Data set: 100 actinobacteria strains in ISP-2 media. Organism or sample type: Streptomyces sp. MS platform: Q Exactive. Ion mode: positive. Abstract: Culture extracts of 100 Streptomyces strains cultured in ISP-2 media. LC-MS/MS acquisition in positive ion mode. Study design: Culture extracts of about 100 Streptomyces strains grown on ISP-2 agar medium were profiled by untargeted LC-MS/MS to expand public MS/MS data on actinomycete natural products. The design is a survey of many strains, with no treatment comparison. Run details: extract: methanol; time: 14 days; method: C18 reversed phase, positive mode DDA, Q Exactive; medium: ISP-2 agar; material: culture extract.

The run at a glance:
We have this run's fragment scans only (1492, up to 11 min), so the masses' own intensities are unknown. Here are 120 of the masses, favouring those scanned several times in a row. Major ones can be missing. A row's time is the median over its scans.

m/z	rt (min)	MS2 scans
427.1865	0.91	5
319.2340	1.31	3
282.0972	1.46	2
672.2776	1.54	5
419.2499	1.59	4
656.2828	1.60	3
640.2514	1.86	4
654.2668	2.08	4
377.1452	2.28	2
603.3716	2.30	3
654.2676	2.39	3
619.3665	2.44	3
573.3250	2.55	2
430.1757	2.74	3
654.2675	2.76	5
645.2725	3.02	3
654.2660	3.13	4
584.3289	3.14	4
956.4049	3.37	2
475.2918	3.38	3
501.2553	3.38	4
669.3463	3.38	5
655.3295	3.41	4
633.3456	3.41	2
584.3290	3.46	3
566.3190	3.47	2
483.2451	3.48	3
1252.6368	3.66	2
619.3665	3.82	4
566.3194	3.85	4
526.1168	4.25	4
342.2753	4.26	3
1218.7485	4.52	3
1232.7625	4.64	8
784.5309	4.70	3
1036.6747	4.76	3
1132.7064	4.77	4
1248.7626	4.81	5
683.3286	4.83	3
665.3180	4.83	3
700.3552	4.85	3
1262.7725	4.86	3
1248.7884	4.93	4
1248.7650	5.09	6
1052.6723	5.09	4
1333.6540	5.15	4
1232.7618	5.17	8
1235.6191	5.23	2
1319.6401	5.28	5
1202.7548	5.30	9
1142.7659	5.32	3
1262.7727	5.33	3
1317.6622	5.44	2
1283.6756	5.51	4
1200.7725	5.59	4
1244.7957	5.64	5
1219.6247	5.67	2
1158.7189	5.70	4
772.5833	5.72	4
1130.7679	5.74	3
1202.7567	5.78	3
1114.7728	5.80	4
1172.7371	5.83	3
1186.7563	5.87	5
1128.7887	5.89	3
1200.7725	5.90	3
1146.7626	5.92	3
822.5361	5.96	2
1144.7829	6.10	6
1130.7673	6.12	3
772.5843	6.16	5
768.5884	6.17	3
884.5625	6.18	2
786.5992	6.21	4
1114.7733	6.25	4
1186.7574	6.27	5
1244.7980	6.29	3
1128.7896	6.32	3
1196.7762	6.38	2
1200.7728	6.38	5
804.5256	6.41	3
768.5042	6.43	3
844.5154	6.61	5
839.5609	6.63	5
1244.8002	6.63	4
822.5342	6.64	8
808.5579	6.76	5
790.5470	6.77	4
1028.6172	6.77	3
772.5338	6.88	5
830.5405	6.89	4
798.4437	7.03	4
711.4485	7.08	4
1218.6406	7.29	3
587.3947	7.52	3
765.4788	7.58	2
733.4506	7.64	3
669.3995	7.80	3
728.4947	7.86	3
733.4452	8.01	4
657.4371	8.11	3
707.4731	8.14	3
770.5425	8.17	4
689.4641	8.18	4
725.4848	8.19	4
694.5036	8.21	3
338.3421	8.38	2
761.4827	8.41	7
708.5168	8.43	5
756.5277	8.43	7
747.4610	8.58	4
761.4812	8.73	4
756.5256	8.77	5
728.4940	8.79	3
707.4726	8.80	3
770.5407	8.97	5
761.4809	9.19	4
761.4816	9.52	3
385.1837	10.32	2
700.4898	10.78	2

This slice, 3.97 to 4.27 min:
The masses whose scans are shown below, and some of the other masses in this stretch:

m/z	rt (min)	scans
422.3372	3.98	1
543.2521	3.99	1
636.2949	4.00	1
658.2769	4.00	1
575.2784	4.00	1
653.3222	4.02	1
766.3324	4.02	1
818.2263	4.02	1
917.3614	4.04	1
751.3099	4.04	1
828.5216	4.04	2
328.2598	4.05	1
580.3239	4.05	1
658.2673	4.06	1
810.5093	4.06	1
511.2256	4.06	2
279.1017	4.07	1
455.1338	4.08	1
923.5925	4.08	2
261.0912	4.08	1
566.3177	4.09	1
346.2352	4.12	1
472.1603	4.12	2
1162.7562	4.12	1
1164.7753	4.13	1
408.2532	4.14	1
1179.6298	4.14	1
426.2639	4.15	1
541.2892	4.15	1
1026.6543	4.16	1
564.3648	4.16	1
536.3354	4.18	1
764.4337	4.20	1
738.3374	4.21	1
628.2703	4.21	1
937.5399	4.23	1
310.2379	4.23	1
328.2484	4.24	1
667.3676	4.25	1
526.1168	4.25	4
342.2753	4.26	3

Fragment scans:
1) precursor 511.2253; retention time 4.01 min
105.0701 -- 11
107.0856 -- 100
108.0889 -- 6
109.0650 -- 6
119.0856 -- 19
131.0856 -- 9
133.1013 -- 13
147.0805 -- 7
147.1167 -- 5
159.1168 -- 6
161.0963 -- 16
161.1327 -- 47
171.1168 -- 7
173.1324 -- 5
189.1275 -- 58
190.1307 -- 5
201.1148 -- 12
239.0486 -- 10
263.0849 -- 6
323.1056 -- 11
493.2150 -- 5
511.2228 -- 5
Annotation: Candidate ion formulas, none certain: C19H35N4O12+, score 0.14; C28H35N2O5S+, score 0.11. Small ions: 173.1324 C13H17+, 171.1168 C13H15+, 161.1327 C12H17+, 159.1168 C12H15+, 147.1167 C11H15+, 133.1013 C10H13+, 131.0856 C10H11+, 119.0856 C9H11+, 109.0650 C7H9O+, 107.0856 C8H11+, 105.0701 C8H9+.

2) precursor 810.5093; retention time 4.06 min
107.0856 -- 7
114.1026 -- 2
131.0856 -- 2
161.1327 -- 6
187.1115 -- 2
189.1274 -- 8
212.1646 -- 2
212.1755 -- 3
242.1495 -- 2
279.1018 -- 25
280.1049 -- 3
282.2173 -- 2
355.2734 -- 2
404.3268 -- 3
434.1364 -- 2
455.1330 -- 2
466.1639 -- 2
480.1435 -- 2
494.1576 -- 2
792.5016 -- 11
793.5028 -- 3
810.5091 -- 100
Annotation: Small ions: 161.1327 C12H17+, 131.0856 C10H11+, 114.1026 C5H12N3+, 107.0856 C8H11+.

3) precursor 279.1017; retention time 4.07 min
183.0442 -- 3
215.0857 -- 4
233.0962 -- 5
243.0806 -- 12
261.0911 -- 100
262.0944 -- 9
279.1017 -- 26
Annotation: Ion formula C18H15O3+; adduct and structure open. Confidence 1.00.
Fragment ions: 215.0857 C17H11+; 233.0962 C17H13O+; 243.0806 C18H11O+; 261.0911 C18H13O2+; 279.1017 C18H15O3+ precursor

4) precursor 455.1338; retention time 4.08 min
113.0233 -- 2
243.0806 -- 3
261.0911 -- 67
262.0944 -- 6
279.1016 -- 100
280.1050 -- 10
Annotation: Likely formula C24H22O9 ([M+H]+, ion C24H23O9+). Confidence 0.98. Likely class: Benzene and substituted derivatives.
Chance of each structure for C24H22O9 [M+H]+: Echoside C, O=C(O)C1OC(Oc2c(-c3ccccc3)cc(O)c(-c3ccccc3)c2O)C(O)C(O)C1O, p=0.08; O=C(O)C1OC(Oc2cc(-c3ccccc3)c(O)c(O)c2-c2ccccc2)C(O)C(O)C1O, p=0.04; other, p=0.88
Fragment ions: 261.0911 C18H13O2+; 279.1016 C18H15O3+

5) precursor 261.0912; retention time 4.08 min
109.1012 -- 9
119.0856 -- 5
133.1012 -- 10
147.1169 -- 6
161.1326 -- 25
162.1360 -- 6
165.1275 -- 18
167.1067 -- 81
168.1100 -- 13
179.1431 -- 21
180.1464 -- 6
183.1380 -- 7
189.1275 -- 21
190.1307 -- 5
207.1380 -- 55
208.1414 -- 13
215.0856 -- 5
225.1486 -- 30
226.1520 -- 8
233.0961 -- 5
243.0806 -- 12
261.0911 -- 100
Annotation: Ion formula C18H13O2+; adduct and structure open. This scan alone may not settle the call. Much of the strong signal is not assigned to this ion.

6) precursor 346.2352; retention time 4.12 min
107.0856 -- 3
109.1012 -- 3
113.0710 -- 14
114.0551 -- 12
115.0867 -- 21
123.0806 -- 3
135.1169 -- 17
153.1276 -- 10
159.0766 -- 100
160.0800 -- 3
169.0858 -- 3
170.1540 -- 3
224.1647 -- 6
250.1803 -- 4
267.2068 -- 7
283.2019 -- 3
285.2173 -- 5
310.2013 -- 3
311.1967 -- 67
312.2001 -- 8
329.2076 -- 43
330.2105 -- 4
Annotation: Likely formula C16H31N3O5 ([M+H]+, ion C16H32N3O5+). Confidence 0.88. Likely class: Carboxylic acids and derivatives.
Fragment ions: 113.0710 C5H9N2O+; 114.0551 C5H8NO2+; 115.0867 C5H11N2O+; 135.1169 C10H15+; 153.1276 C10H17O+; 159.0766 C6H11N2O3+; 224.1647 C13H22NO2+; 267.2068 C15H27N2O2+; 285.2173 C15H29N2O3+; 311.1967 C16H27N2O4+; 329.2076 C16H29N2O5+

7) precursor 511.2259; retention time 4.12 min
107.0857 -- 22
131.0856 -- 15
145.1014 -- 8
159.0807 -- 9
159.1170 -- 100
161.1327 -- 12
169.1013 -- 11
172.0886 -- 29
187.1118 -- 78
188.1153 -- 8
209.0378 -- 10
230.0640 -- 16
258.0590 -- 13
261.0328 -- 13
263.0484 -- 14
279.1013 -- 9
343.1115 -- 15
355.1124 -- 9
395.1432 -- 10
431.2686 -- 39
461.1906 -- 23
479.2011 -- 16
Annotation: Candidate ion formulas, none certain: C28H35N2O5S+, score 0.36. Neutral losses: SO3 to 431.2686. Small ions: 169.1013 C13H13+, 161.1327 C12H17+, 159.1170 C12H15+, 145.1014 C11H13+, 131.0856 C10H11+, 107.0857 C8H11+.

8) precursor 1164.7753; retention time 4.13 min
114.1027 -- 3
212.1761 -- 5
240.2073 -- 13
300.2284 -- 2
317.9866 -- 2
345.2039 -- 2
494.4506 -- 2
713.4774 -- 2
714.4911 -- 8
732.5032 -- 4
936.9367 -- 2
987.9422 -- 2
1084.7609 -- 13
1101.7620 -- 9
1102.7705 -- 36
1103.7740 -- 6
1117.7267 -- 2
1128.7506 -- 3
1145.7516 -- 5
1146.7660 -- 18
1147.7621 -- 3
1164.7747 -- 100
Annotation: Neutral losses: H2O to 1146.7660. Small ions: 114.1027 C5H12N3+.

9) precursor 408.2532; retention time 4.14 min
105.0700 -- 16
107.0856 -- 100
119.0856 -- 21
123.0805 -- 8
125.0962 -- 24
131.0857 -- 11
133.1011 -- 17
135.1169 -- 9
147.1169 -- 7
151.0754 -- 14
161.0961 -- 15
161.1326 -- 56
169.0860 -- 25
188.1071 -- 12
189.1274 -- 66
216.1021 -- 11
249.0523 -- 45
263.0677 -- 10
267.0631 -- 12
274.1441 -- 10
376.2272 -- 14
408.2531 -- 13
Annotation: Ion formula C26H34NO3+; adduct and structure open. Confidence 0.98.
Fragment ions: 105.0700 C8H9+; 107.0856 C8H11+; 119.0856 C9H11+; 123.0805 C8H11O+; 125.0962 C8H13O+; 131.0857 C10H11+; 133.1011 C10H13+; 135.1169 C10H15+; 147.1169 C11H15+; 151.0754 C9H11O2+; 161.0961 C11H13O+; 161.1326 C12H17+; 169.0860 C9H13O3+; 188.1071 C12H14NO+; 189.1274 C13H17O+; 216.1021 C13H14NO2+; 274.1441 C16H20NO3+; 376.2272 C25H30NO2+; 408.2531 C26H34NO3+ precursor

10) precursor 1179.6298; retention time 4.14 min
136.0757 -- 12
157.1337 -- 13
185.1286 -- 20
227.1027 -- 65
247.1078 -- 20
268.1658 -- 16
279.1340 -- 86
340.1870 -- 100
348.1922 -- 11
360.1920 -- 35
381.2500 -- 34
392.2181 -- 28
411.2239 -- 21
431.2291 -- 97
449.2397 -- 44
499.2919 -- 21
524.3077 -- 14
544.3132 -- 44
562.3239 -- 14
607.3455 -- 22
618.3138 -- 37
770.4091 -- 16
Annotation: Small ions: 157.1337 C8H17N2O+, 136.0757 C8H10NO+.

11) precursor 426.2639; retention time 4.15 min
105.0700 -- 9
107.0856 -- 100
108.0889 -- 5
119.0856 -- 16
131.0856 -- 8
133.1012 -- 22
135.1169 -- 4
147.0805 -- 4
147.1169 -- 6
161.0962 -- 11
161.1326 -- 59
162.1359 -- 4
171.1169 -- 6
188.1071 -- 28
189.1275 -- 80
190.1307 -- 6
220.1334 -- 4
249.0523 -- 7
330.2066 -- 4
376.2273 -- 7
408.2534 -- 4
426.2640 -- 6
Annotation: Ion formula C26H36NO4+; adduct and structure open. Confidence 1.00.
Fragment ions: 105.0700 C8H9+; 107.0856 C8H11+; 119.0856 C9H11+; 131.0856 C10H11+; 133.1012 C10H13+; 147.0805 C10H11O+; 147.1169 C11H15+; 161.0962 C11H13O+; 161.1326 C12H17+; 171.1169 C13H15+; 188.1071 C12H14NO+; 189.1275 C13H17O+; 330.2066 C20H28NO3+; 376.2273 C25H30NO2+; 426.2640 C26H36NO4+ precursor

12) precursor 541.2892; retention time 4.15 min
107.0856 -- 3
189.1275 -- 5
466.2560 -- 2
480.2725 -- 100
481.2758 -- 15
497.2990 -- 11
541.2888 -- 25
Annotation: [M+Na]+ of C28H42N2O7; a weak lead is COC1CCC=C(C)C(=O)Nc2ccc(O)c(c2)CC(C)CC(OC)C(O)C(C)C=C(C)C1OC(N)=O or something close to it. Confidence 0.50.
Fragment ions: 189.1275 C13H17O+; 480.2725 C27H39NNaO5+; 497.2990 C27H42N2NaO5+; 541.2888 C28H42N2NaO7+ precursor

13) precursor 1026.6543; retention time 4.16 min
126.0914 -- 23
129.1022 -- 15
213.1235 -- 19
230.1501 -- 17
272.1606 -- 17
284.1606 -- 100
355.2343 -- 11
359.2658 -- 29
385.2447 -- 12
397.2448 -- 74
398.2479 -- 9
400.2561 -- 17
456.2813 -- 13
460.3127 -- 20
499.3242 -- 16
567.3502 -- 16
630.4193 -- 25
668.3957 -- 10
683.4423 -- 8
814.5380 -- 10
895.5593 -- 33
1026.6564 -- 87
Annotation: Small ions: 129.1022 C6H13N2O+, 126.0914 C7H12NO+.

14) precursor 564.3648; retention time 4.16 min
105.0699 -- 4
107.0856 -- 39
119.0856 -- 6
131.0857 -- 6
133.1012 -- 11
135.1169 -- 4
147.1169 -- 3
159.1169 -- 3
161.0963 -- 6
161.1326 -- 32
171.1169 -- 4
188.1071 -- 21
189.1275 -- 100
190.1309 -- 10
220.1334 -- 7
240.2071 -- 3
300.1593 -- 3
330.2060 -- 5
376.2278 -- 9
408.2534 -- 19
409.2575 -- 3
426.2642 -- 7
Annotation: [M+NH4]+ of C30H46N2O7; a weak lead is CCc1c(O)cc2cc1CC(C)CC(OC)C(O)C(C)C=C(C)C(OC(N)=O)C(OC)CCC=C(C)C(=O)N2 or something close to it. Confidence 0.51.
Fragment ions: 107.0856 C8H11+; 119.0856 C9H11+; 131.0857 C10H11+; 133.1012 C10H13+; 161.0963 C11H13O+; 161.1326 C12H17+; 171.1169 C13H15+; 188.1071 C12H14NO+; 189.1275 C13H17O+; 220.1334 C13H18NO2+; 330.2060 C20H28NO3+

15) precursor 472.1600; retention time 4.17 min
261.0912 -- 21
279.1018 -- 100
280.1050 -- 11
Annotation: Elutes with scan 4, and the two masses fit one molecule, C24H22O9, as [M+H]+ there and [M+NH4]+ here. The ion is then C24H26NO9+.
Chance of each structure for C24H22O9 [M+NH4]+: O=C(O)C1OC(Oc2cc(-c3ccccc3)c(O)c(O)c2-c2ccccc2)C(O)C(O)C1O, p=0.17; Echoside C, O=C(O)C1OC(Oc2c(-c3ccccc3)cc(O)c(-c3ccccc3)c2O)C(O)C(O)C1O, p=0.13; other, p=0.70
Fragment ions: 261.0912 C18H13O2+; 279.1018 C18H15O3+

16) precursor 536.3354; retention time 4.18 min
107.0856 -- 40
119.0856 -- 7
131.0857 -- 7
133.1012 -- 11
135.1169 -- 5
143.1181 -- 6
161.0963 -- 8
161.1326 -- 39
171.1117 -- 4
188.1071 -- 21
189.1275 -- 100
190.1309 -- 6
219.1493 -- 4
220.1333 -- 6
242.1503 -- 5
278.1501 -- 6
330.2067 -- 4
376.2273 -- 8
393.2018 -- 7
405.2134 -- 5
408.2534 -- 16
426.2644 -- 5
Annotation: Comes out with scan 12, and the two masses fit one molecule, C28H42N2O7, as [M+Na]+ there and [M+NH4]+ here. Going by this scan only: [M+NH4]+ of C28H42N2O7; probably EH21A2, COC1CCC=C(C)C(=O)Nc2cc(O)cc(c2)CC(C)CC(OC)C(O)C(C)C=C(C)C1OC(N)=O or a near isomer. Confidence 0.85.
Chance of each structure for C28H42N2O7 [M+NH4]+: EH21A2, COC1CCC=C(C)C(=O)Nc2cc(O)cc(c2)CC(C)CC(OC)C(O)C(C)C=C(C)C1OC(N)=O, p=0.10; other, p=0.90
Fragment ions: 107.0856 C8H11+; 119.0856 C9H11+; 131.0857 C10H11+; 133.1012 C10H13+; 135.1169 C10H15+; 143.1181 C7H15N2O+; 161.0963 C11H13O+; 161.1326 C12H17+; 188.1071 C12H14NO+; 189.1275 C13H17O+; 220.1333 C13H18NO2+; 242.1503 C11H20N3O3+; 278.1501 C14H20N3O3+; 330.2067 C20H28NO3+; 376.2273 C25H30NO2+; 393.2018 C20H29N2O6+; 408.2534 C26H34NO3+; 426.2644 C26H36NO4+

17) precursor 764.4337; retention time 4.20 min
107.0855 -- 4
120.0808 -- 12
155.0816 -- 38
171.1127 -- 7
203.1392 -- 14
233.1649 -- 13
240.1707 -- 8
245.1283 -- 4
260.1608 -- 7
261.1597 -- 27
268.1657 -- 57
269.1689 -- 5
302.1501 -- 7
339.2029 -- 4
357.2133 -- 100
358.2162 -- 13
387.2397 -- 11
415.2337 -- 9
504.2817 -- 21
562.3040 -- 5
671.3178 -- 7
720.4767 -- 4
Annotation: Small ions: 171.1127 C8H15N2O2+, 155.0816 C7H11N2O2+, 120.0808 C8H10N+.

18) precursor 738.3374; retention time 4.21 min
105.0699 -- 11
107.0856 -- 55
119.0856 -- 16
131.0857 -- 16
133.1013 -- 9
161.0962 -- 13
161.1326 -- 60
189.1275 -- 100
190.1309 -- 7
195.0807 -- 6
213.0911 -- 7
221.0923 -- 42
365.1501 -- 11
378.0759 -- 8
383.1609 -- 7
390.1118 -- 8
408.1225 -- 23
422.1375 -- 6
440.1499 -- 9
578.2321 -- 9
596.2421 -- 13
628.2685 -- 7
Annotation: Small ions: 161.1326 C12H17+, 133.1013 C10H13+, 131.0857 C10H11+, 119.0856 C9H11+, 107.0856 C8H11+, 105.0699 C8H9+.

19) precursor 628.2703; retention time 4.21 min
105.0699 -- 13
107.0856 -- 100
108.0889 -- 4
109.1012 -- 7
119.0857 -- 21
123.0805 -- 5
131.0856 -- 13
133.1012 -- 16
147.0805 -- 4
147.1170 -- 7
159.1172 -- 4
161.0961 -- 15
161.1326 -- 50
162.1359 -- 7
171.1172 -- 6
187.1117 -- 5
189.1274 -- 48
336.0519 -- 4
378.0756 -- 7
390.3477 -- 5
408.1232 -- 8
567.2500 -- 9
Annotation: Small ions: 171.1172 C13H15+, 161.1326 C12H17+, 147.1170 C11H15+, 133.1012 C10H13+, 131.0856 C10H11+, 119.0857 C9H11+, 109.1012 C8H13+, 107.0856 C8H11+, 105.0699 C8H9+.

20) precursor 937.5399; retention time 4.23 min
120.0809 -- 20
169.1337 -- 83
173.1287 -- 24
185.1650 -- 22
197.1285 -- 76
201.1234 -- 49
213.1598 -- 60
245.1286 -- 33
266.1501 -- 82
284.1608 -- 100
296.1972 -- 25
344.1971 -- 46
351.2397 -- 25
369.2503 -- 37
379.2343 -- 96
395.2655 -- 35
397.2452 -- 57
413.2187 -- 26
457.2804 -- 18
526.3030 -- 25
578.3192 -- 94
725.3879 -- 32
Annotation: Small ions: 173.1287 C8H17N2O2+, 169.1337 C9H17N2O+, 120.0809 C8H10N+. Often a marker: 120.0809 (phenylalanine immonium); isomers are possible.

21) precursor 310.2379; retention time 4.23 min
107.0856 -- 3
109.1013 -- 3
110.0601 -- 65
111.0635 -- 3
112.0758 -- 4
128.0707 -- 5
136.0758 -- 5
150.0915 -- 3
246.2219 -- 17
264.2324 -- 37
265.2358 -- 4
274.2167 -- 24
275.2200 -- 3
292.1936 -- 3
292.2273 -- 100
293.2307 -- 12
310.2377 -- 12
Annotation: Ion formula C18H32NO3+; adduct and structure open. Confidence 1.00.
Fragment ions: 110.0601 C6H8NO+; 112.0758 C6H10NO+; 128.0707 C6H10NO2+; 136.0758 C8H10NO+; 246.2219 C17H28N+; 264.2324 C17H30NO+; 274.2167 C18H28NO+; 292.2273 C18H30NO2+; 310.2377 C18H32NO3+ precursor

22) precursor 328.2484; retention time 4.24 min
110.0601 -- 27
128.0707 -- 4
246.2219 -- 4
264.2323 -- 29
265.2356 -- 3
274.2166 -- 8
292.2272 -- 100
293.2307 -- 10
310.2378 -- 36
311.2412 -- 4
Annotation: Likely formula C18H33NO4 ([M+H]+, ion C18H34NO4+). Confidence 0.86.
Fragment ions: 110.0601 C6H8NO+; 128.0707 C6H10NO2+; 246.2219 C17H28N+; 264.2323 C17H30NO+; 274.2166 C18H28NO+; 292.2272 C18H30NO2+; 310.2378 C18H32NO3+

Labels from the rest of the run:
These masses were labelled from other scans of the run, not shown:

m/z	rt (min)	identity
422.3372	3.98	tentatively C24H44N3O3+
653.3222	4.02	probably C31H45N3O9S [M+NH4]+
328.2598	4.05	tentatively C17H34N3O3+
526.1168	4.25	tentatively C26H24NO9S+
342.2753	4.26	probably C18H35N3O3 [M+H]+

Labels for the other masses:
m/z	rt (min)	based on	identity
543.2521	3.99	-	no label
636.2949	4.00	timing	probably [M+H]+ of the molecule that gives 653.3222 (C31H45N3O9S)
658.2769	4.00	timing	probably [M+Na]+ of the molecule that gives 653.3222 (C31H45N3O9S)
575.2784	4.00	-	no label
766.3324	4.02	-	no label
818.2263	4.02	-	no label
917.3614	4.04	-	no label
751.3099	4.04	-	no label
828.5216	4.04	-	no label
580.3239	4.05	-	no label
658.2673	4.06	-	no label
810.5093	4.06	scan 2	no label
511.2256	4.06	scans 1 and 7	no label
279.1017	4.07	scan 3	C18H15O3+
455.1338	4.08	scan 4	probably C24H22O9 [M+H]+
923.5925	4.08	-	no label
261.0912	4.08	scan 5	probably C18H13O2+ (the spectrum may be mixed)
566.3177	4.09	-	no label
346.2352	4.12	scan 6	probably C16H31N3O5 [M+H]+
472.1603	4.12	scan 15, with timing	probably [M+NH4]+ of the molecule that gives 455.1338 (C24H22O9)
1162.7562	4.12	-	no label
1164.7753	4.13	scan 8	no label
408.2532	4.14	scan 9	C26H34NO3+
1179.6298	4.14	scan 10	no label
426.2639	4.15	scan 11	C26H36NO4+
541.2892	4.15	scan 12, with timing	tentatively COC1CCC=C(C)C(=O)Nc2ccc(O)c(c2)CC(C)CC(OC)C(O)C(C)C=C(C)C1OC(N)=O or an isomer, C28H42N2O7 [M+Na]+, though it may just be [M+Na]+ of the molecule that gives 536.3354 (likely EH21A2 or an isomer)
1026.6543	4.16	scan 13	no label
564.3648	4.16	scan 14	tentatively CCc1c(O)cc2cc1CC(C)CC(OC)C(O)C(C)C=C(C)C(OC(N)=O)C(OC)CCC=C(C)C(=O)N2 or an isomer, C30H46N2O7 [M+NH4]+
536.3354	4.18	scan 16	likely EH21A2 or an isomer, C28H42N2O7 [M+NH4]+
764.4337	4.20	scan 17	no label
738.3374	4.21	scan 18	no label
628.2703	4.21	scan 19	no label
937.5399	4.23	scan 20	no label
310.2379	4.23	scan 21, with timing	probably [M+H-H2O]+ of the molecule that gives 328.2484 (C18H33NO4)
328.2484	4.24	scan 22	probably C18H33NO4 [M+H]+
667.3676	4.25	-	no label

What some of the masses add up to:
- At 4.02 min, 3 masses probably come from one molecule, C31H45N3O9S: 653.3222 [M+NH4]+, 636.2949 [M+H]+ and 658.2769 [M+Na]+.
- At 4.08 min, 2 masses probably come from one molecule, C24H22O9: 455.1338 [M+H]+ and 472.1603 [M+NH4]+.
- At 4.24 min, 2 masses probably come from one molecule, C18H33NO4: 328.2484 [M+H]+ and 310.2379 [M+H-H2O]+.